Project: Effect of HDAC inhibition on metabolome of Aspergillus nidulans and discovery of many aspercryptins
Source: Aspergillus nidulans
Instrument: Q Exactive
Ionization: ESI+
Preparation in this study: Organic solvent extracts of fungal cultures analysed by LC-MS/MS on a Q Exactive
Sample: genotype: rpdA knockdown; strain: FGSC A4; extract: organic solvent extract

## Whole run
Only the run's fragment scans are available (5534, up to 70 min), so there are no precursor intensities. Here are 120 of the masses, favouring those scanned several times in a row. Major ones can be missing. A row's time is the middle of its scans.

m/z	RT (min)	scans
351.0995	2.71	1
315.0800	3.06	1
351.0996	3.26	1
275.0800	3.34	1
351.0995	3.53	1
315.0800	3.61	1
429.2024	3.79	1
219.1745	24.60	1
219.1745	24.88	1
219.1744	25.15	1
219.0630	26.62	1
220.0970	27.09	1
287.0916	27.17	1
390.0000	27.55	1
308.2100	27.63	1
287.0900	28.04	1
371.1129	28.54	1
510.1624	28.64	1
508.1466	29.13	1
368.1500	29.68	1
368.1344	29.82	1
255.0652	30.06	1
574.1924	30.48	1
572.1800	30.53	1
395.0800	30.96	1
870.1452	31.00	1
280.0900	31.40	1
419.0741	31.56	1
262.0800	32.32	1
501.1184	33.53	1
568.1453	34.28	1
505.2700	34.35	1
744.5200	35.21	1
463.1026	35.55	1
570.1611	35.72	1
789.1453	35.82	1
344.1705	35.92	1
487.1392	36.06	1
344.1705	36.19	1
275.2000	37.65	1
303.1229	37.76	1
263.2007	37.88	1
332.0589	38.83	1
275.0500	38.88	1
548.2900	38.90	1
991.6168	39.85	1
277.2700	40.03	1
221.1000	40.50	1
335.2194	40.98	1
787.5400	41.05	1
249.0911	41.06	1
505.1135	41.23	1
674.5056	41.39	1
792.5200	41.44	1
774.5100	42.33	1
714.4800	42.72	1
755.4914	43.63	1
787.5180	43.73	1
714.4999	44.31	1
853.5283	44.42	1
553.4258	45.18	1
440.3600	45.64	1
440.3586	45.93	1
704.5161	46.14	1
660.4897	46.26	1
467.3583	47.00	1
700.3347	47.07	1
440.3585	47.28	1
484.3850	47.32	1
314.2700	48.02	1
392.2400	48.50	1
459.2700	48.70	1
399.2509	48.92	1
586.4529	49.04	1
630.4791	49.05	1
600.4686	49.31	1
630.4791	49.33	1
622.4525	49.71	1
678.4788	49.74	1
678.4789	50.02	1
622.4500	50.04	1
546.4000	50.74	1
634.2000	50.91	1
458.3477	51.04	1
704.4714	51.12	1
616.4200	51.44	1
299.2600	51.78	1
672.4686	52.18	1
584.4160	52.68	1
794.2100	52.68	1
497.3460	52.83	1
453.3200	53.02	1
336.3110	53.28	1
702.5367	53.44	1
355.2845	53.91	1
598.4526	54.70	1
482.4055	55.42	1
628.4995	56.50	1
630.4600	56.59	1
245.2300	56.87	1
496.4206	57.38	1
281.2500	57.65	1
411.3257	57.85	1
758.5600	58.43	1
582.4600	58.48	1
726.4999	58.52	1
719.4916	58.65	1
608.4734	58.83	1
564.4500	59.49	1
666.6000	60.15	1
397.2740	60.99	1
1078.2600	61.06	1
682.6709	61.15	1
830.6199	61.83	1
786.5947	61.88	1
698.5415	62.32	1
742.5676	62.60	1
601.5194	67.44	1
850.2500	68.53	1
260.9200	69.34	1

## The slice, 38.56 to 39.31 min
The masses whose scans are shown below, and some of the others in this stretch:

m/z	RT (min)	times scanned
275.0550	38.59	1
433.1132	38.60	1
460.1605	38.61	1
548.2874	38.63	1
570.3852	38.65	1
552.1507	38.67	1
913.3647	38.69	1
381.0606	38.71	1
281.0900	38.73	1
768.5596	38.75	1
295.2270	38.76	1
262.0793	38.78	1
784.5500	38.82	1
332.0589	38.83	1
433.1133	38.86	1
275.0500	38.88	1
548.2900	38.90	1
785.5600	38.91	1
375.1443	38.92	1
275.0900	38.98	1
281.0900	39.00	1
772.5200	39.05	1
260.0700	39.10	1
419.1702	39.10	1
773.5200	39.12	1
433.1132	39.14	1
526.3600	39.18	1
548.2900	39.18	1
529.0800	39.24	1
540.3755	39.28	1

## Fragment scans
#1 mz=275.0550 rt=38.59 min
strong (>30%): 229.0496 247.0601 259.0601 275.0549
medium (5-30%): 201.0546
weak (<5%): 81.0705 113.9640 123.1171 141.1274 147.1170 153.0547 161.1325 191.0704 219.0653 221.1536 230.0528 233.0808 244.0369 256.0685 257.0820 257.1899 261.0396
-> Composition C14H11O6+; not identified further. (p = 0.99).
Annotated peaks: 275.0549: C14H11O6+ (precursor) | 247.0601: C13H11O5+ loss of CO | 229.0496: C13H9O4+ loss of CH2O2 | 219.0653: C12H11O4+ loss of C2O2 | 201.0546: C12H9O3+ loss of C2H2O3

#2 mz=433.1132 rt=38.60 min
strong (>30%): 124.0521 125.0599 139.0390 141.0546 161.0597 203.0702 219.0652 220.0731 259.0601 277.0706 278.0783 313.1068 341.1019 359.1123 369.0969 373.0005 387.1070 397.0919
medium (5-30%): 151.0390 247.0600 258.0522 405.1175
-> Composition C21H21O10+; not identified further. (p = 0.99).
Annotated peaks: 405.1175: C20H21O9+ loss of CO | 397.0919: C21H17O8+ loss of 2 H2O | 387.1070: C20H19O8+ loss of CH2O2 | 369.0969: C20H17O7+ loss of CH2O2 + H2O | 359.1123: C19H19O7+ loss of C2H2O3 | 341.1019: C19H17O6+ loss of C2H4O4 | 313.1068: C18H17O5+ | 278.0783: C14H14O6+• | 277.0706: C14H13O6+ | 259.0601: C14H11O5+ | 258.0522: C14H10O5+• | 247.0600: C13H11O5+ | 220.0731: C12H12O4+• | 219.0652: C12H11O4+ | 203.0702: C12H11O3+ | 161.0597: C10H9O2+ | 151.0390: C8H7O3+ | 141.0546: C7H9O3+ | 139.0390: C7H7O3+ | 125.0599: C7H9O2+ | 124.0521: C7H8O2+•

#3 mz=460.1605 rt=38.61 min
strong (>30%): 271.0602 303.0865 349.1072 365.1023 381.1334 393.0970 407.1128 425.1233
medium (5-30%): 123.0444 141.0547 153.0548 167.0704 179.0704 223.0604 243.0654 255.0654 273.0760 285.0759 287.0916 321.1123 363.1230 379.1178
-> Ion C23H26NO9+, likely [M+NH4]+ of C23H22O9; structure open. (p = 0.97).
Annotated peaks: 425.1233: C23H21O8+ loss of H2O + NH3 | 407.1128: C23H19O7+ loss of 2 H2O + NH3 | 393.0970: C22H17O7+ | 381.1334: C22H21O6+ loss of CH5NO3 | 379.1178: C22H19O6+ | 365.1023: C21H17O6+ | 363.1230: C22H19O5+ | 349.1072: C21H17O5+ | 321.1123: C20H17O4+ | 303.0865: C16H15O6+ | 287.0916: C16H15O5+ | 285.0759: C16H13O5+ | 273.0760: C15H13O5+ | 271.0602: C15H11O5+ | 255.0654: C15H11O4+ | 243.0654: C14H11O4+ | 223.0604: C11H11O5+ | 179.0704: C10H11O3+ | 167.0704: C9H11O3+ | 153.0548: C8H9O3+ | 141.0547: C7H9O3+ | 123.0444: C7H7O2+

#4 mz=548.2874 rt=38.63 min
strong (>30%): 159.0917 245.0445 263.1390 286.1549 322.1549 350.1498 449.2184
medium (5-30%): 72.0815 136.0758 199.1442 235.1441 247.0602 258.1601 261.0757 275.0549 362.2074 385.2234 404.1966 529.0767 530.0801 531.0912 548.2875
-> Low-mass fragments fit 159.0917 C10H11N2+, 72.0815 C4H10N+. Possible markers: 159.0917 (tryptophan immonium).

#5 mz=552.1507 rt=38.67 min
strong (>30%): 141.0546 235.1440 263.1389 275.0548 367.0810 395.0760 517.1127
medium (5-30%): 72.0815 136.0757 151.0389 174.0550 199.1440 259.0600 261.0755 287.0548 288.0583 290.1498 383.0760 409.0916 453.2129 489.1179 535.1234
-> Composition C28H26NO11+; not identified further. (p = 0.99).
Annotated peaks: 535.1234: C28H23O11+ loss of NH3 | 517.1127: C28H21O10+ loss of H2O + NH3 | 489.1179: C27H21O9+ loss of CH5NO2 | 409.0916: C22H17O8+ | 395.0760: C21H15O8+ | 383.0760: C20H15O8+ | 367.0810: C20H15O7+ | 287.0548: C15H11O6+ | 275.0548: C14H11O6+ | 261.0755: C14H13O5+ | 259.0600: C14H11O5+ | 174.0550: C10H8NO2+ | 151.0389: C8H7O3+ | 141.0546: C7H9O3+

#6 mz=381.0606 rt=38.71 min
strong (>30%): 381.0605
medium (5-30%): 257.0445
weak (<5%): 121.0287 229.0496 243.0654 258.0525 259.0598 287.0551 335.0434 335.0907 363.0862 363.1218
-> Ion C20H13O8+; neutral C20H12O8, RDBE 15; structure open.
Annotated peaks: 381.0605: C20H13O8+ (precursor) | 258.0525: C14H10O5+• | 257.0445: C14H9O5+ | 229.0496: C13H9O4+ | 121.0287: C7H5O2+

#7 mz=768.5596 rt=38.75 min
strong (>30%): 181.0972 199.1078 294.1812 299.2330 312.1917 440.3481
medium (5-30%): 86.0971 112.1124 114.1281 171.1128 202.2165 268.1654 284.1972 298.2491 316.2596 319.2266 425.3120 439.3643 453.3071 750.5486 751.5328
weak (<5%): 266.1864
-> Mass differences fit NH3 to 751.5328. Low-mass fragments fit 114.1281 C7H16N+, 112.1124 C7H14N+, 86.0971 C5H12N+.

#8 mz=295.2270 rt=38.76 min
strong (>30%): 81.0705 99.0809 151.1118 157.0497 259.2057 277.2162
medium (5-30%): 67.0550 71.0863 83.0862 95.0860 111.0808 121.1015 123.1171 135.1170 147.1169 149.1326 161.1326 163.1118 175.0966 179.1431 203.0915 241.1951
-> Tentatively the lipid FA 18:3;O (C18H30O3, [M+H]+). (p = 0.53).
Annotated peaks: 277.2162: C18H29O2+ loss of H2O | 259.2057: C18H27O+ loss of 2 H2O | 241.1951: C18H25+ loss of 3 H2O | 179.1431: C12H19O+ | 163.1118: C11H15O+ | 161.1326: C12H17+ | 151.1118: C10H15O+ | 149.1326: C11H17+ | 147.1169: C11H15+ | 135.1170: C10H15+ | 123.1171: C9H15+ | 121.1015: C9H13+ | 111.0808: C7H11O+ | 99.0809: C6H11O+ | 95.0860: C7H11+ | 83.0862: C6H11+ | 81.0705: C6H9+ | 71.0863: C5H11+ | 67.0550: C5H7+

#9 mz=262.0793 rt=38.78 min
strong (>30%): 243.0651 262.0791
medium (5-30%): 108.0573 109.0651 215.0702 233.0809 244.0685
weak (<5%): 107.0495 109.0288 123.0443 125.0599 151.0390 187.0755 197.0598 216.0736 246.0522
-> Probably not a sample metabolite as such: calcium adduct ion, CaC9H20NO3S+. (p = 0.59)

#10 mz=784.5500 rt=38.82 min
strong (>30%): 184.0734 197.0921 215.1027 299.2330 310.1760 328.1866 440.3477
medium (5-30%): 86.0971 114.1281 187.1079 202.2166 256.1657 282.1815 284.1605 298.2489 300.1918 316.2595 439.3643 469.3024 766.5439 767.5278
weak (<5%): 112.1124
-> Mass differences fit NH3 to 767.5278. Low-mass fragments fit 114.1281 C7H16N+, 86.0971 C5H12N+.

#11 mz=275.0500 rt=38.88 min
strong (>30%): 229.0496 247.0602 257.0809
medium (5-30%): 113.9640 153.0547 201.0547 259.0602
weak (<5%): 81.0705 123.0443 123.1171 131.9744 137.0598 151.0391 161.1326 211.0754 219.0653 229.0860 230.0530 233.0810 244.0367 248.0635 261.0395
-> Reads as metal adduct ion. (p = 0.54)

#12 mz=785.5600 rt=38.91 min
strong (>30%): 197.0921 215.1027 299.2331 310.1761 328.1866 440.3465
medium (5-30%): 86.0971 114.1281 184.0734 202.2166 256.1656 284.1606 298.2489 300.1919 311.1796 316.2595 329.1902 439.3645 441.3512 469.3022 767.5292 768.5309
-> Low-mass fragments fit 114.1281 C7H16N+, 86.0971 C5H12N+.

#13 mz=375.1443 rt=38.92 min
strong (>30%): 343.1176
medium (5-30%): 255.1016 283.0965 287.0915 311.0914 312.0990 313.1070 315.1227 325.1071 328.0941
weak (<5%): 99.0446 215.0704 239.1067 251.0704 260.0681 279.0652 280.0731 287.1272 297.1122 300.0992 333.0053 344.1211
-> Ion C20H23O7+, likely [M+H]+ of C20H22O7; structure open. (p = 0.93).
Annotated peaks: 343.1176: C19H19O6+ loss of CH4O | 328.0941: C18H16O6+• | 325.1071: C19H17O5+ | 315.1227: C18H19O5+ loss of C2H4O2 | 313.1070: C18H17O5+ loss of C2H6O2 | 311.0914: C18H15O5+ | 287.0915: C16H15O5+ loss of C4H8O2 | 283.0965: C17H15O4+ loss of C3H8O3 | 255.1016: C16H15O3+

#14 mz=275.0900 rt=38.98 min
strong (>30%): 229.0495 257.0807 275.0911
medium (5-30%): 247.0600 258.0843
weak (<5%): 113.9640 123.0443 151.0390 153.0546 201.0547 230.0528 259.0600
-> Tentative composition C15H15O5+. This scan alone may not settle the call. (p = 0.53).
Annotated peaks: 275.0911: C15H15O5+ (precursor) | 259.0600: C14H11O5+ loss of CH4 | 257.0807: C15H13O4+ loss of H2O | 247.0600: C13H11O5+ loss of C2H4 | 229.0495: C13H9O4+ loss of C2H6O | 153.0546: C8H9O3+

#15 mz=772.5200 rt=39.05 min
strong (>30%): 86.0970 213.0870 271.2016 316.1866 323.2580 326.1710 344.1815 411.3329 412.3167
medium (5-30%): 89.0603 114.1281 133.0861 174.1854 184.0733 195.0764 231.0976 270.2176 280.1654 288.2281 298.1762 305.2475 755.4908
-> Low-mass fragments fit 174.1854 C10H24NO+, 114.1281 C7H16N+, 89.0603 C4H9O2+, 86.0970 C5H12N+.

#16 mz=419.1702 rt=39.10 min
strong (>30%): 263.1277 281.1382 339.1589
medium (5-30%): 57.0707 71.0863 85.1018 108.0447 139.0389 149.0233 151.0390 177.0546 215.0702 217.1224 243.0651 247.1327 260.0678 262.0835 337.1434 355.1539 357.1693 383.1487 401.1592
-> Composition C22H27O8+; not identified further. (p = 1.00).
Annotated peaks: 401.1592: C22H25O7+ loss of H2O | 383.1487: C22H23O6+ loss of 2 H2O | 357.1693: C21H25O5+ loss of CH2O3 | 355.1539: C21H23O5+ loss of CH2O2 + H2O | 339.1589: C21H23O4+ loss of CH4O4 | 337.1434: C21H21O4+ | 281.1382: C15H21O5+ | 263.1277: C15H19O4+ | 262.0835: C14H14O5+• | 260.0678: C14H12O5+• | 247.1327: C15H19O3+ | 243.0651: C14H11O4+ | 217.1224: C14H17O2+ | 215.0702: C13H11O3+ | 177.0546: C10H9O3+ | 151.0390: C8H7O3+ | 149.0233: C8H5O3+ | 139.0389: C7H7O3+ | 85.1018: C6H13+ | 71.0863: C5H11+ | 57.0707: C4H9+

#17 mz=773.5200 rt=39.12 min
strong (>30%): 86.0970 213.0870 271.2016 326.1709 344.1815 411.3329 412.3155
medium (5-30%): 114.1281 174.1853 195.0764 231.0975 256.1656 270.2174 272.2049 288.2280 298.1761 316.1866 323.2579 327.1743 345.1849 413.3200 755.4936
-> Low-mass fragments fit 174.1853 C10H24NO+, 114.1281 C7H16N+, 86.0970 C5H12N+.

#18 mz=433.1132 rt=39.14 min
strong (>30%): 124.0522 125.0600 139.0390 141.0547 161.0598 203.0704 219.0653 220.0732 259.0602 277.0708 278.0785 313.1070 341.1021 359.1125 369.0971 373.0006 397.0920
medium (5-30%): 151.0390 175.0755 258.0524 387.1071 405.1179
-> Composition C21H21O10+; not identified further. (p = 0.99).
Annotated peaks: 405.1179: C20H21O9+ loss of CO | 397.0920: C21H17O8+ loss of 2 H2O | 387.1071: C20H19O8+ loss of CH2O2 | 369.0971: C20H17O7+ loss of CH2O2 + H2O | 359.1125: C19H19O7+ loss of C2H2O3 | 341.1021: C19H17O6+ loss of C2H4O4 | 313.1070: C18H17O5+ | 278.0785: C14H14O6+• | 277.0708: C14H13O6+ | 259.0602: C14H11O5+ | 258.0524: C14H10O5+• | 220.0732: C12H12O4+• | 219.0653: C12H11O4+ | 203.0704: C12H11O3+ | 175.0755: C11H11O2+ | 161.0598: C10H9O2+ | 151.0390: C8H7O3+ | 141.0547: C7H9O3+ | 139.0390: C7H7O3+ | 125.0600: C7H9O2+ | 124.0522: C7H8O2+•

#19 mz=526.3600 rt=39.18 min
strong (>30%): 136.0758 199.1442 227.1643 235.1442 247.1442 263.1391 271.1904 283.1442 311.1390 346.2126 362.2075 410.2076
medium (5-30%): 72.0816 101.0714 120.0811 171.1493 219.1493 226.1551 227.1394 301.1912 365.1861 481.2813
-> Low-mass fragments fit 120.0811 C8H10N+, 101.0714 C4H9N2O+, 72.0816 C4H10N+. Possible markers: 120.0811 (phenylalanine immonium).

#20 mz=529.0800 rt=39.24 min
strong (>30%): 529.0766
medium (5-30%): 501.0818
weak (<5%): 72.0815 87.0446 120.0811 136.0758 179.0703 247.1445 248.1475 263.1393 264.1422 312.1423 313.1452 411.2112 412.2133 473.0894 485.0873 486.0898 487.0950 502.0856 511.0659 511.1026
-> Unknown.

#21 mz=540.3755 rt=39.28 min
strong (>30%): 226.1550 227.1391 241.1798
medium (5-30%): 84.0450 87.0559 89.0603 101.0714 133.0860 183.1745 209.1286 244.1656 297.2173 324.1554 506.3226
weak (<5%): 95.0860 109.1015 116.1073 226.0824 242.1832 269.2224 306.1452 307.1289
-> Tentatively CCCCCCCCCCCC(=O)NC(CC(N)=O)C(=O)NC(CCC(N)=O)C(=O)NC(C=O)CC(C)C or a related isomer (C27H49N5O6, [M+H]+). (p = 0.57).
Annotated peaks: 324.1554: C15H22N3O5+ | 297.2173: C16H29N2O3+ | 244.1656: C11H22N3O3+ | 241.1798: C14H25O3+ | 227.1391: C11H19N2O3+ | 226.1550: C11H20N3O2+ | 209.1286: C11H17N2O2+ | 183.1745: C12H23O+ | 101.0714: C4H9N2O+ | 95.0860: C7H11+ | 87.0559: C3H7N2O+ | 84.0450: C4H6NO+

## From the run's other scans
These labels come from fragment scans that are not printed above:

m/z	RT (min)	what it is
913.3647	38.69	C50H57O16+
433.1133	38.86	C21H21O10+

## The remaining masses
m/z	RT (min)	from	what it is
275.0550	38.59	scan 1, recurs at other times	C14H11O6+ (perhaps background, or a peak's tail)
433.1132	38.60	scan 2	C21H21O10+
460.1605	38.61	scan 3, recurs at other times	probably C23H22O9 [M+NH4]+ (perhaps background, or a peak's tail)
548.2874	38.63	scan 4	unlabelled
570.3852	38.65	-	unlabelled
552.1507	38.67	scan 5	C28H26NO11+
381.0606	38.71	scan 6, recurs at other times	C20H13O8+ (perhaps background, or a peak's tail)
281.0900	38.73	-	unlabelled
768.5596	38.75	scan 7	unlabelled
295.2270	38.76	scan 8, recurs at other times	tentatively FA 18:3;O, C18H30O3 [M+H]+ (perhaps background, or a peak's tail)
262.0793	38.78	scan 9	probably a calcium adduct ion
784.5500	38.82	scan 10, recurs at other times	unlabelled (perhaps background, or a peak's tail)
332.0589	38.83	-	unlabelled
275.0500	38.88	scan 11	probably a metal adduct ion
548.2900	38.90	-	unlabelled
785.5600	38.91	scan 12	unlabelled
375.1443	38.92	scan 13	probably C20H22O7 [M+H]+
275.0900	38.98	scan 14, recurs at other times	tentatively C15H15O5+ (perhaps background, or a peak's tail)
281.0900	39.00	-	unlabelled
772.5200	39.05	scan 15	unlabelled
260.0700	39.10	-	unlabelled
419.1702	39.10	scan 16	C22H27O8+
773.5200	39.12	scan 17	unlabelled
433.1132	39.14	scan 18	C21H21O10+
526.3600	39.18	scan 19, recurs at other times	unlabelled (perhaps background, or a peak's tail)
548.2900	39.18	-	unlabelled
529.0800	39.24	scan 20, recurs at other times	unlabelled (perhaps background, or a peak's tail)
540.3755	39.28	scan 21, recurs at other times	tentatively CCCCCCCCCCCC(=O)NC(CC(N)=O)C(=O)NC(CCC(N)=O)C(=O)NC(C=O)CC(C)C or an isomer, C27H49N5O6 [M+H]+ (perhaps background, or a peak's tail)